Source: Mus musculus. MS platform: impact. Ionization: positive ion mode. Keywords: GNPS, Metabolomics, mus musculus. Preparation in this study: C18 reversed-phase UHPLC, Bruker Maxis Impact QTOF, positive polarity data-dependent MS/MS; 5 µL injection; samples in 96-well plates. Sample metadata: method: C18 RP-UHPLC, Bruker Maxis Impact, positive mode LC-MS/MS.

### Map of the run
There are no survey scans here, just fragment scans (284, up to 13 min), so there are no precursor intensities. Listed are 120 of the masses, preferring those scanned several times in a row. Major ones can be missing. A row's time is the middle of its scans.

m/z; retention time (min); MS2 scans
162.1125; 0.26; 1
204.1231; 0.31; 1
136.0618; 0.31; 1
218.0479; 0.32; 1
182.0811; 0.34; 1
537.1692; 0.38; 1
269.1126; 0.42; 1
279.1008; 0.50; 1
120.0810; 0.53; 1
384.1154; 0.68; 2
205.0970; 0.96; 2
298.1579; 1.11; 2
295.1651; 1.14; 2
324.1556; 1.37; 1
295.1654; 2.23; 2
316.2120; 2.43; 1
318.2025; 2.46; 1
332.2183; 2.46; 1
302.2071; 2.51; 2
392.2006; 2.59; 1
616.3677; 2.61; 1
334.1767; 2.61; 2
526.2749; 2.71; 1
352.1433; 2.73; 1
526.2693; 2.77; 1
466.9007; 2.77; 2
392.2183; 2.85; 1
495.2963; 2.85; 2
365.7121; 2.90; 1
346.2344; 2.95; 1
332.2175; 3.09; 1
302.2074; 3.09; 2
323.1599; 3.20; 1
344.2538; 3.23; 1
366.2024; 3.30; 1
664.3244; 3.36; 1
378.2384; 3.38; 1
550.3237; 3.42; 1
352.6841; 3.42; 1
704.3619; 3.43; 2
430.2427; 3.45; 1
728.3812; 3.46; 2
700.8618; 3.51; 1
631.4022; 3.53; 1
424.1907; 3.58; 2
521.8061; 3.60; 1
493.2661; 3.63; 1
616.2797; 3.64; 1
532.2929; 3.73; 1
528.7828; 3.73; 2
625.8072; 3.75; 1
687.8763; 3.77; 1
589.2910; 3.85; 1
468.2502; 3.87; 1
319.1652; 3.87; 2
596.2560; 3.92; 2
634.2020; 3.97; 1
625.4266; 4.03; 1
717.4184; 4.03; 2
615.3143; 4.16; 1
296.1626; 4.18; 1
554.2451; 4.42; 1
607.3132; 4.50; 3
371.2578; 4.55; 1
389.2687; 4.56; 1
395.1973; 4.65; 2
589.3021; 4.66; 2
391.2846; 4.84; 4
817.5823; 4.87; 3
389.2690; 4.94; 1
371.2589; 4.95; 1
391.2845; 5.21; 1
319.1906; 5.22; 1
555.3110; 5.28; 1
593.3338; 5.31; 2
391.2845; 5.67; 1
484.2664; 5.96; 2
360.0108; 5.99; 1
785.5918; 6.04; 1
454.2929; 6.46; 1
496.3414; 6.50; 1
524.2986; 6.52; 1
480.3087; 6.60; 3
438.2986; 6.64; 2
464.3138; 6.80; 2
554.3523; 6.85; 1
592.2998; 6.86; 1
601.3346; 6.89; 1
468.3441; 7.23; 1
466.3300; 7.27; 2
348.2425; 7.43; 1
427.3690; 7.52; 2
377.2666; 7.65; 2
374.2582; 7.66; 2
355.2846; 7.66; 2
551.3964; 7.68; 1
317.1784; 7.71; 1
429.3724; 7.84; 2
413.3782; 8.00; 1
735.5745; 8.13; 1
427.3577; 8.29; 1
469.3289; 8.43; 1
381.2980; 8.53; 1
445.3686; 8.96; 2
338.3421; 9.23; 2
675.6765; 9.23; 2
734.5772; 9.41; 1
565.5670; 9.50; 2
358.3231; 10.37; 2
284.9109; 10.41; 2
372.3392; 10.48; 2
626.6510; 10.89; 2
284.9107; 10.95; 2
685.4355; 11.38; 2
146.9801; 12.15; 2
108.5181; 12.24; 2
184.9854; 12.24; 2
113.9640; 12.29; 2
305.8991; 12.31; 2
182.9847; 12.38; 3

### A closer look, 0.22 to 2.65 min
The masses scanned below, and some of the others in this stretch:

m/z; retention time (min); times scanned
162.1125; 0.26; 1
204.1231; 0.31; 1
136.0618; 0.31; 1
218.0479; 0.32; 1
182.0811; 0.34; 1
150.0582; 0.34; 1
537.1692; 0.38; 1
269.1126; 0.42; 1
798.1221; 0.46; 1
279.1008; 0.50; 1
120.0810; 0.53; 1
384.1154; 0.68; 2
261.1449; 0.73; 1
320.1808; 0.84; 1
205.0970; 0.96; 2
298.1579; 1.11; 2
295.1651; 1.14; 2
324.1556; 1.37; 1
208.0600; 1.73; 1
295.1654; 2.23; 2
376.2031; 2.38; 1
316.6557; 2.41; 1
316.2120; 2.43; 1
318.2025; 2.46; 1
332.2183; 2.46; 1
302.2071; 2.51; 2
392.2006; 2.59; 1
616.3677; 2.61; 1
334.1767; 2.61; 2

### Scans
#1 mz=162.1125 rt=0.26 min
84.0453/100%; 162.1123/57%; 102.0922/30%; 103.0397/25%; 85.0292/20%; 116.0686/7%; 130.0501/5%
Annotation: Composition C7H16NO3+; not identified further. A better scan would help confirm this.
Peaks: 84.0453: C4H6NO+ | 85.0292: C4H5O2+ | 102.0922: C5H12NO+ (C2H4O2 lost) | 103.0397: C4H7O3+ (C3H9N lost) | 162.1123: C7H16NO3+ precursor

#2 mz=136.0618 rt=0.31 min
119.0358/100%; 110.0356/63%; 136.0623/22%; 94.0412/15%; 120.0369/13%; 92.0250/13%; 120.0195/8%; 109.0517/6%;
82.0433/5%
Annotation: Composition C5H6N5+; not identified further. A better scan would help confirm this.
Peaks: 92.0250: C4H2N3+ (CH4N2 lost) | 109.0517: C4H5N4+ (HCN lost) | 119.0358: C5H3N4+ (NH3 lost) | 136.0623: C5H6N5+ precursor

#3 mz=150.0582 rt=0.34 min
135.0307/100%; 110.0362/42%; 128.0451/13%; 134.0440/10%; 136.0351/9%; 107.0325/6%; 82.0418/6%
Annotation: Composition C5H12NO2S+; not identified further. A better scan would help confirm this. Much of the strong signal is not assigned to this ion.

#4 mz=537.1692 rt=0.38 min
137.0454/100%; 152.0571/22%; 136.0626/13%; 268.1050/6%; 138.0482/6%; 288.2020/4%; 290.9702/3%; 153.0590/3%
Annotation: Tentative composition C20H25N8O10+.
Peaks: 136.0626: C5H6N5+ | 152.0571: C5H6N5O+

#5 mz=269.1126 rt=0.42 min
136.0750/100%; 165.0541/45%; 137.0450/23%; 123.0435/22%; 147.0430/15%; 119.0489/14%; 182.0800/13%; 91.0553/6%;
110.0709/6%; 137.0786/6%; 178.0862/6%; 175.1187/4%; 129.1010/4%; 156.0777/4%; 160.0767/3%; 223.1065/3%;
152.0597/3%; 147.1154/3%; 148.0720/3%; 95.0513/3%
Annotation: [M+H]+ of C12H16N2O5; a weak lead is Ser-Tyr, NC(CO)C(=O)NC(Cc1ccc(O)cc1)C(=O)O or something close to it. Likely class: Carboxylic acids and derivatives.
Peaks: 119.0489: C8H7O+ | 123.0435: C7H7O2+ | 136.0750: C8H10NO+ | 137.0450: C4H9O5+ | 165.0541: C9H9O3+ | 178.0862: C10H12NO2+ (C2H5NO3 lost)

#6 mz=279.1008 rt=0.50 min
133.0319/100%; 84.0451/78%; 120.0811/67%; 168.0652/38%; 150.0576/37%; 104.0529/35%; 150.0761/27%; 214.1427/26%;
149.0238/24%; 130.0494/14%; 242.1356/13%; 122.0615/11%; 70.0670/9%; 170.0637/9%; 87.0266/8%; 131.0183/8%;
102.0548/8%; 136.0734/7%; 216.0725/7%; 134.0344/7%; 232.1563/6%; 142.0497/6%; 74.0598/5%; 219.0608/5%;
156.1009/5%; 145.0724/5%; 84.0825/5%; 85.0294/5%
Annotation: Likely gamma-Glutamylmethionine, CSCCC(NC(=O)CCC(N)C(=O)O)C(=O)O (C10H18N2O5S, [M+H]+). Likely class: Carboxylic acids and derivatives.
Peaks: 74.0598: C3H8NO+ | 84.0451: C4H6NO+ | 87.0266: C4H7S+ | 102.0548: C4H8NO2+ from *CCC(N)C(=O)O | 104.0529: C4H10NS+ | 120.0811: C8H10N+ | 130.0494: C5H8NO3+ from *C(=O)CCC(N)C(=O)O | 133.0319: C5H9O2S+ from *C(CCSC)C(=O)O | 142.0497: C6H8NO3+ | 149.0238: C8H5O3+ | 150.0576: C5H12NO2S+ from *NC(CCSC)C(=O)O | 150.0761: C5H12NO4+ | 156.1009: C8H14NO2+ | 168.0652: C8H10NO3+ | 170.0637: C8H12NOS+
Chance of each structure for C10H18N2O5S [M+H]+: gamma-Glutamylmethionine, CSCCC(NC(=O)CCC(N)C(=O)O)C(=O)O 75% | something else 25%

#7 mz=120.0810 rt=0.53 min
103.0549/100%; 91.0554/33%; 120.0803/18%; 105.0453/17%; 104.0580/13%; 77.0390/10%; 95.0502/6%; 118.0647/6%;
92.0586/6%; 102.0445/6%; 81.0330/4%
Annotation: Composition C8H10N+; not identified further. A better scan would help confirm this.
Peaks: 77.0390: C6H5+ (C2H5N lost) | 103.0549: C8H7+ (NH3 lost) | 120.0803: C8H10N+ precursor

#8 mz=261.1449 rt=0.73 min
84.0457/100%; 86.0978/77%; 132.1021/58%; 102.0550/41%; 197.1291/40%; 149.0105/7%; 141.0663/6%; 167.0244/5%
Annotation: Tentative composition C11H21N2O5+. A better scan would help confirm this.

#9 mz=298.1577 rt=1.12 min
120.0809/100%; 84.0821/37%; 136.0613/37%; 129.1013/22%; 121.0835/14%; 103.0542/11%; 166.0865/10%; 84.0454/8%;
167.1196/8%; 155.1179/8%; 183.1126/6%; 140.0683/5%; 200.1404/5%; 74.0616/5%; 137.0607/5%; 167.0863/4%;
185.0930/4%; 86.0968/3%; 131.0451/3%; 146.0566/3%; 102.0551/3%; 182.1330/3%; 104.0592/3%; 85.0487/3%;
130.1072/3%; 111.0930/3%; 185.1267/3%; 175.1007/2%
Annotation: Small ions: 155.1179 C8H15N2O+, 120.0809 C8H10N+, 103.0542 C8H7+. Often a marker: 120.0809 (phenylalanine immonium); isomers are possible.

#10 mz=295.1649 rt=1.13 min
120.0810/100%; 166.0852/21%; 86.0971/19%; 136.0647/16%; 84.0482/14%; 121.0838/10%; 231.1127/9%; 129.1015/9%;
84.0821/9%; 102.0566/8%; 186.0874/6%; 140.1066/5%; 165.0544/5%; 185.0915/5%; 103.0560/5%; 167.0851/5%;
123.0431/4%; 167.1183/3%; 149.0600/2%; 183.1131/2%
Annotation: Ion C15H23N2O4+, likely [M+H]+ of C15H22N2O4; structure open. Likely class: Carboxylic acids and derivatives.
Peaks: 86.0971: C5H12N+ | 120.0810: C8H10N+ | 123.0431: C7H7O2+ | 129.1015: C6H13N2O+ | 140.1066: C8H14NO+ | 165.0544: C9H9O3+ | 167.0851: C13H11+ | 185.0915: C8H13N2O3+ | 231.1127: C13H15N2O2+
Chance of each structure for C15H22N2O4 [M+H]+: H-Leu-Tyr-OH, CC(C)CC(N)C(=O)NC(Cc1ccc(O)cc1)C(=O)O 12% | Ile-Tyr, CCC(C)C(N)C(=O)NC(Cc1ccc(O)cc1)C(=O)O 3% | something else 85%

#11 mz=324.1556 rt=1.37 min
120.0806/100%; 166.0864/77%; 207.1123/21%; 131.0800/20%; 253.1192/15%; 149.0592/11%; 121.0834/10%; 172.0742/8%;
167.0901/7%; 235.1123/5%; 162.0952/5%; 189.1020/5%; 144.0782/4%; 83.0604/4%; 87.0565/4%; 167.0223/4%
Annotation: [M+H]+ of C15H21N3O5; probably Ala-Ser-Phe, CC(N)C(=O)NC(CO)C(=O)NC(Cc1ccccc1)C(=O)O or a near isomer.
Peaks: 120.0806: C8H10N+ | 149.0592: C9H9O2+ | 166.0864: C9H12NO2+ | 189.1020: C11H13N2O+ | 207.1123: C11H15N2O2+ | 253.1192: C12H17N2O4+ (C3H5NO lost)

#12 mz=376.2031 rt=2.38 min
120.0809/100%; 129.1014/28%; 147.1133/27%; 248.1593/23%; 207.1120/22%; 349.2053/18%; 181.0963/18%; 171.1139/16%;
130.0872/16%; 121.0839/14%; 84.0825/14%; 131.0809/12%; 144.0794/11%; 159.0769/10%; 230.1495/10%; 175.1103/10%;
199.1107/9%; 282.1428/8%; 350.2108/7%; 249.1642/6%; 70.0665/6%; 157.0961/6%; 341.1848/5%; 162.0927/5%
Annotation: Small ions: 131.0809 C5H11N2O2+, 120.0809 C8H10N+. Often a marker: 120.0809 (phenylalanine immonium); isomers are possible.

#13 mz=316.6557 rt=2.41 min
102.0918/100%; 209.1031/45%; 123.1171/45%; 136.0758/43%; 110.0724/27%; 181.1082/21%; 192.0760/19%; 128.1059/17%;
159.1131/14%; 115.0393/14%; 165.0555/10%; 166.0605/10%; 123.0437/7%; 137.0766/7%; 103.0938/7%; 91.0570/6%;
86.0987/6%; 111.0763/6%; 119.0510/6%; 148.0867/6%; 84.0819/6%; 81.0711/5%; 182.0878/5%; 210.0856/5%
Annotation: Small ions: 115.0393 C5H7O3+, 102.0918 C5H12NO+.

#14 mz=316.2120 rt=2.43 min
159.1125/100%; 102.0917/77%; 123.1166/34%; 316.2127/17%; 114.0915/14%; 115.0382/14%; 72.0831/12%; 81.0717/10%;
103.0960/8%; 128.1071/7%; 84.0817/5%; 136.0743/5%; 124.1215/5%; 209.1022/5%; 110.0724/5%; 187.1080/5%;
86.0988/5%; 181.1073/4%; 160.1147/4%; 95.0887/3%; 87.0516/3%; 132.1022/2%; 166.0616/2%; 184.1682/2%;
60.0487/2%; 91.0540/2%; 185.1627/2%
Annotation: Ion C16H30NO5+, likely [M+H]+ of C16H29NO5; structure open. A better scan would help confirm this.
Peaks: 84.0817: C5H10N+ | 102.0917: C5H12NO+ | 114.0915: C6H12NO+ | 115.0382: C5H7O3+ | 123.1166: C9H15+ | 128.1071: C7H14NO+ | 316.2127: C16H30NO5+ precursor
Chance of each structure for C16H29NO5 [M+H]+: COC(=O)CCC(=O)OCCN1C(C)(C)CC(O)CC1(C)C 9% | CC1(C)CC(OC(=O)CCCC(=O)O)CC(C)(C)N1CCO (in silico) 3% | something else 88%

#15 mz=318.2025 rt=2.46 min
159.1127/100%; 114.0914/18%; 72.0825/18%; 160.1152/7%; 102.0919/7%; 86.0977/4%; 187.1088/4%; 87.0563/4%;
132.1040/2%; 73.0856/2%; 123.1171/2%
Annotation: Ion C14H28N3O5+, likely [M+H]+ of C14H27N3O5; structure open. Likely class: Carboxylic acids and derivatives. A better scan would help confirm this.
Peaks: 102.0919: C5H12NO+ | 114.0914: C6H12NO+ | 159.1127: C7H15N2O2+
Chance of each structure for C14H27N3O5 [M+H]+: Ser-Val-Leu, CC(C)CC(NC(=O)C(NC(=O)C(N)CO)C(C)C)C(=O)O 7% | Ser-Val-Ile, CCC(C)C(NC(=O)C(NC(=O)C(N)CO)C(C)C)C(=O)O 5% | something else 88%

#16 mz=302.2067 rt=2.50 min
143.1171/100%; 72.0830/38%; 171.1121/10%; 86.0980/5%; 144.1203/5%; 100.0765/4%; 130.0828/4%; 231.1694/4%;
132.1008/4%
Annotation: Ion C14H28N3O4+, likely [M+H]+ of C14H27N3O4; structure open. A better scan would help confirm this.
Peaks: 143.1171: C7H15N2O+ | 171.1121: C8H15N2O2+
Chance of each structure for C14H27N3O4 [M+H]+: Ala-Leu-Val, CC(C)CC(NC(=O)C(C)N)C(=O)NC(C(=O)O)C(C)C 10% | Ala-Ile-Val, CCC(C)C(NC(=O)C(C)N)C(=O)NC(C(=O)O)C(C)C 9% | something else 81%

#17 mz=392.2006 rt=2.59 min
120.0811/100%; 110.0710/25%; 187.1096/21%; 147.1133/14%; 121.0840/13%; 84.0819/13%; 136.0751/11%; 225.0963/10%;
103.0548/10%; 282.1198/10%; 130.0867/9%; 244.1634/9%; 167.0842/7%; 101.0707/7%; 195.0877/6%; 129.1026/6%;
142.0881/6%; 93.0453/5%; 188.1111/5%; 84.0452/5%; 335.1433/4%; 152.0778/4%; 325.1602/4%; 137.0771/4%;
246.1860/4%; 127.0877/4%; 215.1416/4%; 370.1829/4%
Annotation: Small ions: 130.0867 C6H12NO2+, 129.1026 C6H13N2O+, 120.0811 C8H10N+, 110.0710 C5H8N3+, 103.0548 C8H7+, 101.0707 C4H9N2O+, 93.0453 C5H5N2+. Often a marker: 120.0811 (phenylalanine immonium), 110.0710 (histidine immonium); isomers are possible. Tentative formulas, best first: C20H30N3O3S+ 0.23.

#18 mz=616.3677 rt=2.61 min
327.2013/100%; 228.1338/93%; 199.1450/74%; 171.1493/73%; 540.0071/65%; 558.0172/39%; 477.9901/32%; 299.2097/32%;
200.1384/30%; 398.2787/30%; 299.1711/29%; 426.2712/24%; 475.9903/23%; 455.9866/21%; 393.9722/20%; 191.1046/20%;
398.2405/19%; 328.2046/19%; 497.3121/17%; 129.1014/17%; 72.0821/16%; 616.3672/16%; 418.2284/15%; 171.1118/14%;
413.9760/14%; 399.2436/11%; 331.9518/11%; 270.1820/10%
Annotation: Small ions: 171.1493 C9H19N2O+.

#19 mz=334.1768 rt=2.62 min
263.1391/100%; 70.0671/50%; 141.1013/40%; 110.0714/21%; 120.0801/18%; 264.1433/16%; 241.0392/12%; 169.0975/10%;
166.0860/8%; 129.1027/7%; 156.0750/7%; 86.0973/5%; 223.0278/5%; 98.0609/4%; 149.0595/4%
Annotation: Ion C17H24N3O4+, likely [M+H]+ of C17H23N3O4; structure open. A better scan would help confirm this.
Peaks: 86.0973: C5H12N+ | 98.0609: C5H8NO+ | 110.0714: C5H8N3+ | 120.0801: C8H10N+ | 129.1027: C6H13N2O+ | 141.1013: C7H13N2O+ | 149.0595: C9H9O2+ | 166.0860: C9H12NO2+ | 169.0975: C8H13N2O2+ | 263.1391: C14H19N2O3+ (C3H5NO lost)
Chance of each structure for C17H23N3O4 [M+H]+: Ala-Pro-Phe, CC(N)C(=O)N1CCCC1C(=O)NC(Cc1ccccc1)C(=O)O 9% | Ala-Phe-Pro, CC(N)C(=O)NC(Cc1ccccc1)C(=O)N1CCCC1C(=O)O 4% | something else 87%

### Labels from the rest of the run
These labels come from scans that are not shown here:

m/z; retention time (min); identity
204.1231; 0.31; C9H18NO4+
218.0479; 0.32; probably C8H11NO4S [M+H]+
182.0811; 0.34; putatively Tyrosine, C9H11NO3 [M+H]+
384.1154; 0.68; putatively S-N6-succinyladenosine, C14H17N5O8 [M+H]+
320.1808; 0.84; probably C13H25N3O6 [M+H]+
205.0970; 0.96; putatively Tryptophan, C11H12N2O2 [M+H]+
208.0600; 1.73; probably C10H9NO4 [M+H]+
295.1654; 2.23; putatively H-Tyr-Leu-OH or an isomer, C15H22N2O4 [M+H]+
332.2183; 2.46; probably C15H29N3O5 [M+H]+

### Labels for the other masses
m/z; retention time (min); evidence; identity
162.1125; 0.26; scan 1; probably C7H16NO3+
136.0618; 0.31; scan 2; probably C5H6N5+
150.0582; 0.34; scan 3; probably C5H12NO2S+ (the spectrum may be mixed)
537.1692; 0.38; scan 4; tentatively C20H25N8O10+
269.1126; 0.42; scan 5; tentatively Ser-Tyr or an isomer, C12H16N2O5 [M+H]+
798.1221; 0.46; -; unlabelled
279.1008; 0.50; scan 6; likely gamma-Glutamylmethionine, C10H18N2O5S [M+H]+
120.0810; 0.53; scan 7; probably C8H10N+
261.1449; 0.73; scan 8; tentatively C11H21N2O5+
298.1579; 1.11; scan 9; unlabelled
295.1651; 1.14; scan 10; probably C15H22N2O4 [M+H]+
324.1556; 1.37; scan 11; likely Ala-Ser-Phe or an isomer, C15H21N3O5 [M+H]+
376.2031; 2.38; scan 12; unlabelled
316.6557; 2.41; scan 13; unlabelled
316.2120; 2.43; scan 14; probably C16H29NO5 [M+H]+
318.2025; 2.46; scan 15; probably C14H27N3O5 [M+H]+
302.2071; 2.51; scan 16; probably C14H27N3O4 [M+H]+
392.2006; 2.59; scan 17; unlabelled
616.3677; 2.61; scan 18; unlabelled
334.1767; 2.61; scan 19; probably C17H23N3O4 [M+H]+